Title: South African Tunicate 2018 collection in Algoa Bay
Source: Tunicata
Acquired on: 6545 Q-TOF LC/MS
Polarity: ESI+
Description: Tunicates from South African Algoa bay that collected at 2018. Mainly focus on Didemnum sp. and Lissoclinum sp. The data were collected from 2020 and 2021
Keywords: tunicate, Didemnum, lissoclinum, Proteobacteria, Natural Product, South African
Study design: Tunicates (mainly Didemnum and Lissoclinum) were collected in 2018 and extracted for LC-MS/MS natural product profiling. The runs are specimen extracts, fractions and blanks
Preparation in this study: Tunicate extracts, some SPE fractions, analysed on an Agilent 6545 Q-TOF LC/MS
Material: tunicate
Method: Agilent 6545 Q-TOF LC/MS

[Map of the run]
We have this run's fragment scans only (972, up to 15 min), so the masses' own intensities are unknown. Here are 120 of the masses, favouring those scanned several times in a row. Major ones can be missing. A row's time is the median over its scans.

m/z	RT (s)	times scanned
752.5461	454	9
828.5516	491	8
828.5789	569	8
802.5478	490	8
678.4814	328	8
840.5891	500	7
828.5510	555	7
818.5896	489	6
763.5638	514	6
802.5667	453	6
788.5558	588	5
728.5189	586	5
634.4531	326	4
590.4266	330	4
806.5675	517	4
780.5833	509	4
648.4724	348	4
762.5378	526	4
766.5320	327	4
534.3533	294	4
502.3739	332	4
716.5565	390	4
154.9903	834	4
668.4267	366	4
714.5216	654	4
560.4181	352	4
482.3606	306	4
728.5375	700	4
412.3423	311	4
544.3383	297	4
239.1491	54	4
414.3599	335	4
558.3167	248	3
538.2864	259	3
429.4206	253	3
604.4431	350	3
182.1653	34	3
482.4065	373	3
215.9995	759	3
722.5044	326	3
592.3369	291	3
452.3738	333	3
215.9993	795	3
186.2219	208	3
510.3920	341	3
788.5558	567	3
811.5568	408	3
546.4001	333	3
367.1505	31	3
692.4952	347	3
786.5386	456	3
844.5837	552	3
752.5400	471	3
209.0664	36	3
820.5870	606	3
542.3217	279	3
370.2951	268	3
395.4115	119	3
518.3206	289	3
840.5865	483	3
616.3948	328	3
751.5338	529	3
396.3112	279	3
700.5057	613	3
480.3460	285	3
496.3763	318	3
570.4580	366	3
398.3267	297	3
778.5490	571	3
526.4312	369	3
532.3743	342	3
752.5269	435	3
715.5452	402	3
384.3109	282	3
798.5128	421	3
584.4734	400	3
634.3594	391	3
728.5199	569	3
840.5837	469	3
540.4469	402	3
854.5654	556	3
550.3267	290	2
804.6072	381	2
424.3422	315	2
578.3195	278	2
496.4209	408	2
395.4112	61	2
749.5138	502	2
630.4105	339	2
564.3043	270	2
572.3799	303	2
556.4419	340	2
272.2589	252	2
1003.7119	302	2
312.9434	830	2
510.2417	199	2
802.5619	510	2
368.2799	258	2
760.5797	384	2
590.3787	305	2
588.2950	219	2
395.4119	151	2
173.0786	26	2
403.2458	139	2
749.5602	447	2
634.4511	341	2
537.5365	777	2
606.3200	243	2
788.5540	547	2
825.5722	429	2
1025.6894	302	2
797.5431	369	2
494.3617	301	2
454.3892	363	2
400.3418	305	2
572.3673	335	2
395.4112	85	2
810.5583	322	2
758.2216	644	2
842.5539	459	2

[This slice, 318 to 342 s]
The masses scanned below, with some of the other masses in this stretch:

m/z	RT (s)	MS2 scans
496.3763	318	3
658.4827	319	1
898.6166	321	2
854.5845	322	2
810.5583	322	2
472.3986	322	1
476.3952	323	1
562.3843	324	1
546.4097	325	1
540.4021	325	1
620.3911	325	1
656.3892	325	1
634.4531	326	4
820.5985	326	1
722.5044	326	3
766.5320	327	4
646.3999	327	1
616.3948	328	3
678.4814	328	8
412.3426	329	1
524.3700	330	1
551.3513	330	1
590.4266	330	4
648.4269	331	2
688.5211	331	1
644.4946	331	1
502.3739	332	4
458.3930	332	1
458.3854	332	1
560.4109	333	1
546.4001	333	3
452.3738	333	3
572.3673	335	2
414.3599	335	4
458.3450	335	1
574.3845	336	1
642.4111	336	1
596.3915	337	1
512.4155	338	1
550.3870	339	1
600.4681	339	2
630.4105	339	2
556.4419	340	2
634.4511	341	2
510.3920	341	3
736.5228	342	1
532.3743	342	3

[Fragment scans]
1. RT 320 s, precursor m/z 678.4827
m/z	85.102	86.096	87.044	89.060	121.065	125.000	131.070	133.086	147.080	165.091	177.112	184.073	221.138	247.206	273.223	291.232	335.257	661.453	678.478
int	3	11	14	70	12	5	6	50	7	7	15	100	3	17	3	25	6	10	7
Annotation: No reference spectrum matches. No confident formula. Small ions: 89.060 C4H9O2+, 87.044 C4H7O2+, 86.096 C5H12N+.

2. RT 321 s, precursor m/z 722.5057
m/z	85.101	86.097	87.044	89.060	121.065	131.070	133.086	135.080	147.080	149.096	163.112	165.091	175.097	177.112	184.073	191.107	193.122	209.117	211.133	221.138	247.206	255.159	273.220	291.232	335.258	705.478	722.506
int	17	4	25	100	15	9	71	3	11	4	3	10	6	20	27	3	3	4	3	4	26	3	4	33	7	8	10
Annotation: Tentatively CCCCCCCCCc1ccc(OCCOCCOCCOCCOCCOCCOCCOCCOCCOCCOCCO)cc1 or a related isomer (C37H68O12, [M+NH4]+). Class: Phenol ethers.
Candidates for C37H68O12 [M+NH4]+, with the chance of each: CCCCCCCCCc1ccc(OCCOCCOCCOCCOCCOCCOCCOCCOCCOCCOCCO)cc1 (0.34) | CCCCCCC(C)(C)c1ccc(OCCOCCOCCOCCOCCOCCOCCOCCOCCOCCOCCO)cc1 (0.09) | CCC(C)CCC(CC)c1ccc(OCCOCCOCCOCCOCCOCCOCCOCCOCCOCCOCCO)cc1 (0.04) | not listed (0.53)
Assigned peaks: 85.101 C6H13+ | 87.044 C4H7O2+ | 89.060 C4H9O2+ | 121.065 C8H9O+ | 131.070 C6H11O3+ | 133.086 C6H13O3+ | 147.080 C10H11O+ | 165.091 C10H13O2+ | 175.097 C8H15O4+ | 177.112 C8H17O4+ | 247.206 C17H27O+ | 273.220 C19H29O+ | 291.232 C19H31O2+ | 335.258 C21H35O3+ | 705.478 C37H69O12+ | 722.506 precursor

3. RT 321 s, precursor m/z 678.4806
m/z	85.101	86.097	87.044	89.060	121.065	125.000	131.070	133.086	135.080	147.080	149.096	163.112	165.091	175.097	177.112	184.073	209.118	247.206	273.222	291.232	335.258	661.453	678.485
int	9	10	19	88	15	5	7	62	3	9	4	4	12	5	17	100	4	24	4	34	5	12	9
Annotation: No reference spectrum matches. No confident formula. Losses from the precursor: NH3 to 661.453. Small ions: 89.060 C4H9O2+, 87.044 C4H7O2+, 86.097 C5H12N+, 85.101 C6H13+.

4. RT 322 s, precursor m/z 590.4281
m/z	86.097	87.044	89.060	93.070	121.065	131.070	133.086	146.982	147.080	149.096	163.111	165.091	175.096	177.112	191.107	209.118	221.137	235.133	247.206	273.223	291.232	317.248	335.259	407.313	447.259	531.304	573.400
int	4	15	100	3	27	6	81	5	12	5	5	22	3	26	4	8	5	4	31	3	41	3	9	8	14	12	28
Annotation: Tentatively CCCCCCCCCc1ccc(OCCOCCOCCOCCOCCOCCOCCOCCO)cc1 or a related isomer (C31H56O9, [M+NH4]+).
Candidates for C31H56O9 [M+NH4]+, with the chance of each: CCCCCCCCCc1ccc(OCCOCCOCCOCCOCCOCCOCCOCCO)cc1 (0.30) | CCCCCCC(C)(C)c1ccc(OCCOCCOCCOCCOCCOCCOCCOCCO)cc1 (0.20) | not listed (0.50)
Assigned peaks: 87.044 C4H7O2+ | 121.065 C8H9O+ | 131.070 C6H11O3+ | 147.080 C10H11O+ | 149.096 C10H13O+ | 163.111 C11H15O+ | 165.091 C10H13O2+ | 209.118 C12H17O3+ | 247.206 C17H27O+ | 291.232 C19H31O2+ | 447.259 C22H39O9+ | 573.400 C31H57O9+

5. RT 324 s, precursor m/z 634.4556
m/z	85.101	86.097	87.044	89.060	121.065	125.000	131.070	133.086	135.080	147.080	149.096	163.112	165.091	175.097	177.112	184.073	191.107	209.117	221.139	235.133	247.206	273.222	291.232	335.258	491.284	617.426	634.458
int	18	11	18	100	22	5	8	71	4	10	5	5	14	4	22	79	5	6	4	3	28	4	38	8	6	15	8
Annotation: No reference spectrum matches. No confident formula. Losses from the precursor: NH3 to 617.426. Small ions: 89.060 C4H9O2+, 87.044 C4H7O2+, 86.097 C5H12N+, 85.101 C6H13+.

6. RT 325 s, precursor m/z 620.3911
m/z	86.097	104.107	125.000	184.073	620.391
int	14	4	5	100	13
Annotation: Ion formula C31H59NO9P+; adduct and structure open. Class: Glycerophospholipids.
Assigned peaks: 86.097 C5H12N+ | 125.000 C2H6O4P+ | 620.391 precursor

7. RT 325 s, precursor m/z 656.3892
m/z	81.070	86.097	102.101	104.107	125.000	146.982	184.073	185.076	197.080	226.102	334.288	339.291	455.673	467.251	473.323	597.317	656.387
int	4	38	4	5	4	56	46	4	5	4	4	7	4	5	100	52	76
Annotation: A weak lead: PC 24:2;O, C32H60NO9P, [M+Na]+.
Assigned peaks: 81.070 C6H9+ | 86.097 C5H12N+ | 104.107 C5H14NO+ | 146.982 C2H5NaO4P+ | 197.080 C10H13O4+ | 339.291 C21H39O3+ | 467.251 C23H41NaO6P+ | 597.317 C29H51NaO9P+ | 656.387 precursor

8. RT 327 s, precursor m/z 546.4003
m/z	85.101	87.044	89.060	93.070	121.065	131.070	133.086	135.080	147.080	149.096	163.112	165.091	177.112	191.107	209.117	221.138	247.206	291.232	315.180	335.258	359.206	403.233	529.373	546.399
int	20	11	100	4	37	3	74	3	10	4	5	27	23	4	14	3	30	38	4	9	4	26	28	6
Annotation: Tentatively CCCCCCCCCc1ccc(OCCOCCOCCOCCOCCOCCOCCO)cc1 or a related isomer (C29H52O8, [M+NH4]+). Class: Benzene and substituted derivatives.
Candidates for C29H52O8 [M+NH4]+, with the chance of each: CCCCCCCCCc1ccc(OCCOCCOCCOCCOCCOCCOCCO)cc1 (0.22) | CCCCCCC(C)(C)c1ccc(OCCOCCOCCOCCOCCOCCOCCO)cc1 (0.18) | not listed (0.60)
Assigned peaks: 85.101 C6H13+ | 87.044 C4H7O2+ | 121.065 C8H9O+ | 147.080 C10H11O+ | 163.112 C11H15O+ | 165.091 C10H13O2+ | 209.117 C12H17O3+ | 247.206 C17H27O+ | 291.232 C19H31O2+ | 315.180 C16H27O6+ | 403.233 C20H35O8+ | 529.373 C29H53O8+ | 546.399 precursor

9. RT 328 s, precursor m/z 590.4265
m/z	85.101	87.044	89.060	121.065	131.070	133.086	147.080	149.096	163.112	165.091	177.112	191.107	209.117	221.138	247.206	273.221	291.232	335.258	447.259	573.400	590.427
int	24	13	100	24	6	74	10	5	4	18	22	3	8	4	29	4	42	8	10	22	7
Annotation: Tentatively CCCCCCCCCc1ccc(OCCOCCOCCOCCOCCOCCOCCOCCO)cc1 or a related isomer (C31H56O9, [M+NH4]+). Class: Phenol ethers.
Candidates for C31H56O9 [M+NH4]+, with the chance of each: CCCCCCCCCc1ccc(OCCOCCOCCOCCOCCOCCOCCOCCO)cc1 (0.30) | CCCCCCC(C)(C)c1ccc(OCCOCCOCCOCCOCCOCCOCCOCCO)cc1 (0.20) | not listed (0.50)
Assigned peaks: 85.101 C6H13+ | 87.044 C4H7O2+ | 121.065 C8H9O+ | 131.070 C6H11O3+ | 147.080 C10H11O+ | 149.096 C10H13O+ | 165.091 C10H13O2+ | 209.117 C12H17O3+ | 247.206 C17H27O+ | 291.232 C19H31O2+ | 447.259 C22H39O9+ | 573.400 C31H57O9+ | 590.427 precursor

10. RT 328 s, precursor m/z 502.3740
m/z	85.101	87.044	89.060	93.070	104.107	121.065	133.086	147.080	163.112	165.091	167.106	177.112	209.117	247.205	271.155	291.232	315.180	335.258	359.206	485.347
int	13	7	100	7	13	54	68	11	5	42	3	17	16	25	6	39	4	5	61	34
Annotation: Likely formula C27H48O7 ([M+NH4]+, ion C27H52NO7+). Class: Benzene and substituted derivatives.
Candidates for C27H48O7 [M+NH4]+, with the chance of each: CCCCCCC(C)(C)c1ccc(OCCOCCOCCOCCOCCOCCO)cc1 (0.21) | CCCCCCCCCc1ccc(OCCOCCOCCOCCOCCOCCO)cc1 (0.14) | not listed (0.65)
Assigned peaks: 85.101 C6H13+ | 87.044 C4H7O2+ | 93.070 C7H9+ | 121.065 C8H9O+ | 147.080 C10H11O+ | 163.112 C11H15O+ | 165.091 C10H13O2+ | 209.117 C12H17O3+ | 247.205 C17H27O+ | 271.155 C14H23O5+ | 315.180 C16H27O6+ | 359.206 C18H31O7+ | 485.347 C27H49O7+

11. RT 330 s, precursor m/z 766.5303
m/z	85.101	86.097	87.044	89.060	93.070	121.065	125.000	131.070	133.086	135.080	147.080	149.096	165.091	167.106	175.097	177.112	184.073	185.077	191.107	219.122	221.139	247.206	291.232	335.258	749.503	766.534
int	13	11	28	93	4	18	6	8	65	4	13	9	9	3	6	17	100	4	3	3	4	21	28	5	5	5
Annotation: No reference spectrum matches. No confident formula. Small ions: 89.060 C4H9O2+, 87.044 C4H7O2+, 86.097 C5H12N+, 85.101 C6H13+.

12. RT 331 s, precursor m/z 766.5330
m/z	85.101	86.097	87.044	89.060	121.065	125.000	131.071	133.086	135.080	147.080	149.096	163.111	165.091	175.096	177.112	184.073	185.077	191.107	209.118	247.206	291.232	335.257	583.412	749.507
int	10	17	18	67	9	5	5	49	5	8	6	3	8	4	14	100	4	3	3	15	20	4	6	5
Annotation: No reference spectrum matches. No confident formula. Small ions: 89.060 C4H9O2+, 87.044 C4H7O2+, 86.097 C5H12N+, 85.101 C6H13+.

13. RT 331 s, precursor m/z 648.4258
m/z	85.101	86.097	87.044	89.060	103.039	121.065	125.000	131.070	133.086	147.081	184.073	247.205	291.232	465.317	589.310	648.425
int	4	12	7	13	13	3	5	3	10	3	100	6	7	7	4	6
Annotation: Best ion formula, uncertain: C33H63NO9P+. Class: Glycerophospholipids. This scan alone may not settle the call.
Assigned peaks: 85.101 C6H13+ | 86.097 C5H12N+ | 87.044 C4H7O2+ | 103.039 C4H7O3+ | 125.000 C2H6O4P+ | 247.205 C17H27O+ | 291.232 C19H31O2+ | 648.425 precursor

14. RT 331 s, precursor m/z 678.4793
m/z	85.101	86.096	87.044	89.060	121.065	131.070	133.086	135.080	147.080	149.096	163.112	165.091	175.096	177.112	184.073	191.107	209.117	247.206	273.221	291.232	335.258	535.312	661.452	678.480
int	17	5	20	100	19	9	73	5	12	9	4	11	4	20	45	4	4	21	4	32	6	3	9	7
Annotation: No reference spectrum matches. No confident formula. Small ions: 89.060 C4H9O2+, 87.044 C4H7O2+, 85.101 C6H13+.

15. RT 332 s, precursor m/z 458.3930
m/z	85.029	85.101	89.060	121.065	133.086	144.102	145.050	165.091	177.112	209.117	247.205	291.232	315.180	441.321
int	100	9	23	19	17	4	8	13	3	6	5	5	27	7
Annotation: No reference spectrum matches. No confident formula. Small ions: 89.060 C4H9O2+, 85.101 C6H13+, 85.029 C4H5O2+.

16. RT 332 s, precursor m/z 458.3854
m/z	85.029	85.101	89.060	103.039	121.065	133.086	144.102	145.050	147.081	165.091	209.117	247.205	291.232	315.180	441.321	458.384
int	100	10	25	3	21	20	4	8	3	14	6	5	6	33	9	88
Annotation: CAR 19:0;O, C26H51NO5, [M+H]+; acylcarnitine by its class-specific fragments. The places of the oxygens and of any double bond are not determined.
Assigned peaks: 85.029 C4H5O2+ | 85.101 C6H13+ | 121.065 C8H9O+ | 145.050 C6H9O4+ | 165.091 C10H13O2+ | 209.117 C12H17O3+ | 247.205 C17H27O+ | 458.384 precursor

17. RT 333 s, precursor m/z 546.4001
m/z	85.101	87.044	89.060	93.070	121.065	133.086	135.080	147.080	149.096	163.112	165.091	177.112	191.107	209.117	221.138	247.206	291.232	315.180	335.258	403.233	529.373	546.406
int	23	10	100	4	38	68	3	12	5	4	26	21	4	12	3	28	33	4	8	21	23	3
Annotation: Tentatively CCCCCCCCCc1ccc(OCCOCCOCCOCCOCCOCCOCCO)cc1 or a related isomer (C29H52O8, [M+NH4]+). Class: Benzene and substituted derivatives.
Candidates for C29H52O8 [M+NH4]+, with the chance of each: CCCCCCCCCc1ccc(OCCOCCOCCOCCOCCOCCOCCO)cc1 (0.22) | CCCCCCC(C)(C)c1ccc(OCCOCCOCCOCCOCCOCCOCCO)cc1 (0.18) | not listed (0.60)
Assigned peaks: 85.101 C6H13+ | 87.044 C4H7O2+ | 121.065 C8H9O+ | 147.080 C10H11O+ | 149.096 C10H13O+ | 163.112 C11H15O+ | 165.091 C10H13O2+ | 209.117 C12H17O3+ | 247.206 C17H27O+ | 291.232 C19H31O2+ | 315.180 C16H27O6+ | 403.233 C20H35O8+ | 529.373 C29H53O8+ | 546.406 precursor

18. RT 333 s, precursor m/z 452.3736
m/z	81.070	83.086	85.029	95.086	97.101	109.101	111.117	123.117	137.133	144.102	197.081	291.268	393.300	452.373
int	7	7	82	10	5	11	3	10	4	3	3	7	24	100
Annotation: CAR 20:2, C27H49NO4, [M+H]+; acylcarnitine by its class-specific fragments.
Assigned peaks: 81.070 C6H9+ | 83.086 C6H11+ | 85.029 C4H5O2+ | 95.086 C7H11+ | 97.101 C7H13+ | 109.101 C8H13+ | 123.117 C9H15+ | 137.133 C10H17+ | 291.268 C20H35O+ | 393.300 C24H41O4+ | 452.373 precursor

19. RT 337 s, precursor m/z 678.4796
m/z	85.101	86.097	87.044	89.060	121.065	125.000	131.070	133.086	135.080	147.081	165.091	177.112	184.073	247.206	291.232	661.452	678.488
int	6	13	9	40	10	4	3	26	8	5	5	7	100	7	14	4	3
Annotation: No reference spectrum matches. No confident formula. Small ions: 89.060 C4H9O2+, 87.044 C4H7O2+, 86.097 C5H12N+, 85.101 C6H13+.

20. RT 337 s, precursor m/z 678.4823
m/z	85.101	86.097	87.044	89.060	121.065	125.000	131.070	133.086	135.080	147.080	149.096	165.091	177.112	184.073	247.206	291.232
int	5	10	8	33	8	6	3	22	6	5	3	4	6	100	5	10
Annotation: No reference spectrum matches. No confident formula. Small ions: 89.060 C4H9O2+, 87.044 C4H7O2+, 86.097 C5H12N+.

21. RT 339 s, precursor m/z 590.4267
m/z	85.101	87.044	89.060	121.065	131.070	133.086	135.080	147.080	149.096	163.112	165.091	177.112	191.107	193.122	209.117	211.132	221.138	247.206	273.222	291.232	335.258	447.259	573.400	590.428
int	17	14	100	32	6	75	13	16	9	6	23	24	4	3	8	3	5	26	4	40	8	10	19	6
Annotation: Tentatively CCCCCCCCCc1ccc(OCCOCCOCCOCCOCCOCCOCCOCCO)cc1 or a related isomer (C31H56O9, [M+NH4]+).
Candidates for C31H56O9 [M+NH4]+, with the chance of each: CCCCCCCCCc1ccc(OCCOCCOCCOCCOCCOCCOCCOCCO)cc1 (0.30) | CCCCCCC(C)(C)c1ccc(OCCOCCOCCOCCOCCOCCOCCOCCO)cc1 (0.20) | not listed (0.50)
Assigned peaks: 85.101 C6H13+ | 87.044 C4H7O2+ | 121.065 C8H9O+ | 131.070 C6H11O3+ | 135.080 C9H11O+ | 147.080 C10H11O+ | 149.096 C10H13O+ | 163.112 C11H15O+ | 165.091 C10H13O2+ | 191.107 C12H15O2+ | 209.117 C12H17O3+ | 247.206 C17H27O+ | 291.232 C19H31O2+ | 447.259 C22H39O9+ | 573.400 C31H57O9+ | 590.428 precursor

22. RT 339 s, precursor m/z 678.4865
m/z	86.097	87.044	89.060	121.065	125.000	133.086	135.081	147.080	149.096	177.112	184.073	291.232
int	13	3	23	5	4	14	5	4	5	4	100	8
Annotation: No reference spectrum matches. No confident formula. Small ions: 89.060 C4H9O2+, 86.097 C5H12N+.

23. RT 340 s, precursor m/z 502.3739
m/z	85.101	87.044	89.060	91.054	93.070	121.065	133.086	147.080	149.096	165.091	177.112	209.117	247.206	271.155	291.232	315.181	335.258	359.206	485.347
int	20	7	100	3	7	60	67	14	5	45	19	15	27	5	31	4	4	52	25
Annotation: Likely formula C27H48O7 ([M+NH4]+, ion C27H52NO7+). Class: Benzene and substituted derivatives.
Candidates for C27H48O7 [M+NH4]+, with the chance of each: CCCCCCC(C)(C)c1ccc(OCCOCCOCCOCCOCCOCCO)cc1 (0.21) | CCCCCCCCCc1ccc(OCCOCCOCCOCCOCCOCCO)cc1 (0.14) | not listed (0.65)
Assigned peaks: 85.101 C6H13+ | 87.044 C4H7O2+ | 93.070 C7H9+ | 121.065 C8H9O+ | 147.080 C10H11O+ | 149.096 C10H13O+ | 165.091 C10H13O2+ | 209.117 C12H17O3+ | 247.206 C17H27O+ | 271.155 C14H23O5+ | 315.181 C16H27O6+ | 359.206 C18H31O7+ | 485.347 C27H49O7+

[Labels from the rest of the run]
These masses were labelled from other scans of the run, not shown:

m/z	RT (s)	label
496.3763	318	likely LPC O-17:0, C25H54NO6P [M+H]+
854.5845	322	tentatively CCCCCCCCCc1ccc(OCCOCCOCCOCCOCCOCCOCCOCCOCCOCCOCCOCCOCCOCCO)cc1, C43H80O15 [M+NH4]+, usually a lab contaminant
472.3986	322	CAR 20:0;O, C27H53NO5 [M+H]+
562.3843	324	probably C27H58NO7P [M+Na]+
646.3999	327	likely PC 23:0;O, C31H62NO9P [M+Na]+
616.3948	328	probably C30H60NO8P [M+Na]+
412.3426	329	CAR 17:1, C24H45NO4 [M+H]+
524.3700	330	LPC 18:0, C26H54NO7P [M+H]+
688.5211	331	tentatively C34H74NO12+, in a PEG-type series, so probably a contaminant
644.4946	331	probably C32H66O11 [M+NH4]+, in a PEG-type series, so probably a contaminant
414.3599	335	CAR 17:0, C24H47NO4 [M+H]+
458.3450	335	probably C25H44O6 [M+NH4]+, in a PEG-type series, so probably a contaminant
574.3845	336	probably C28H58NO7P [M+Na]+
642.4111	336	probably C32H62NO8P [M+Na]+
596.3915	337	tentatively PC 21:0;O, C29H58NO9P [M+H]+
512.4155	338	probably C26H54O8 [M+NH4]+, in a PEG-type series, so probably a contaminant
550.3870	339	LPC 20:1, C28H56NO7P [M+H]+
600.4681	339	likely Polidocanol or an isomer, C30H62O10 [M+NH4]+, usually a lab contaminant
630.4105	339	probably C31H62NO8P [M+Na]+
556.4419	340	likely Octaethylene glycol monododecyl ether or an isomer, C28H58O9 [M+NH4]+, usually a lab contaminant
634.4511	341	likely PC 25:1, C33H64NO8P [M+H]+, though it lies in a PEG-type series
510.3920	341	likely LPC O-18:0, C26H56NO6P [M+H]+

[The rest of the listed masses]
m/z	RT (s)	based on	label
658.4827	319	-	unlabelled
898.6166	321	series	probably a PEG-type polymer or detergent, one of a series with steps of C2H4O
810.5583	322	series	probably a PEG-type polymer or detergent, one of a series with steps of C2H4O
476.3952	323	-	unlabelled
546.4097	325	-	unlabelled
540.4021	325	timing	probably [M+H]+ of the molecule that gives 562.3843 (C27H58NO7P)
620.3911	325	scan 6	C31H59NO9P+
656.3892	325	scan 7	tentatively PC 24:2;O, C32H60NO9P [M+Na]+
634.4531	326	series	probably a PEG-type polymer or detergent, one of a series with steps of C2H4O
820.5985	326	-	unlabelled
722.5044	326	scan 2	tentatively CCCCCCCCCc1ccc(OCCOCCOCCOCCOCCOCCOCCOCCOCCOCCOCCO)cc1 or an isomer, C37H68O12 [M+NH4]+, usually a lab contaminant
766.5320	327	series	probably a PEG-type polymer or detergent, one of a series with steps of C2H4O
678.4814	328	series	probably a PEG-type polymer or detergent, one of a series with steps of C2H4O
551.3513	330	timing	probably [M+Na]+ of the molecule that gives 546.4001 (tentatively CCCCCCCCCc1ccc(OCCOCCOCCOCCOCCOCCOCCO)cc1 or an isomer), usually a lab contaminant
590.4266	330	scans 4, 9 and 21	tentatively CCCCCCCCCc1ccc(OCCOCCOCCOCCOCCOCCOCCOCCO)cc1 or an isomer, C31H56O9 [M+NH4]+, usually a lab contaminant
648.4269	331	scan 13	tentatively C33H63NO9P+
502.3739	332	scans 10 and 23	probably C27H48O7 [M+NH4]+, in a PEG-type series, so probably a contaminant
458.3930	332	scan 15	unlabelled
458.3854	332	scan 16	CAR 19:0;O, C26H51NO5 [M+H]+
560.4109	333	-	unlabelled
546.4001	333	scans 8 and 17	tentatively CCCCCCCCCc1ccc(OCCOCCOCCOCCOCCOCCOCCO)cc1 or an isomer, C29H52O8 [M+NH4]+, usually a lab contaminant
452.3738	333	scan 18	CAR 20:2, C27H49NO4 [M+H]+
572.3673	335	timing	probably [M+Na]+ of the molecule that gives 550.3870 (LPC 20:1)
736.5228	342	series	probably a PEG-type polymer or detergent, one of a series with steps of C2H4O
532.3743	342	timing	probably [M+Na]+ of the molecule that gives 510.3920 (likely LPC O-18:0)

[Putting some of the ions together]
- At 324 s, 2 masses probably come from one molecule, C27H58NO7P: 562.3843 [M+Na]+ and 540.4021 [M+H]+.
- At 333 s, 2 masses probably come from one molecule, tentatively CCCCCCCCCc1ccc(OCCOCCOCCOCCOCCOCCOCCO)cc1 or an isomer (C29H52O8), usually a lab contaminant: 546.4001 [M+NH4]+ and 551.3513 [M+Na]+.
- At 339 s, 2 masses probably come from one molecule, LPC 20:1 (C28H56NO7P): 550.3870 [M+H]+ and 572.3673 [M+Na]+.
- At 341 s, 2 masses probably come from one molecule, likely LPC O-18:0 (C26H56NO6P): 510.3920 [M+H]+ and 532.3743 [M+Na]+.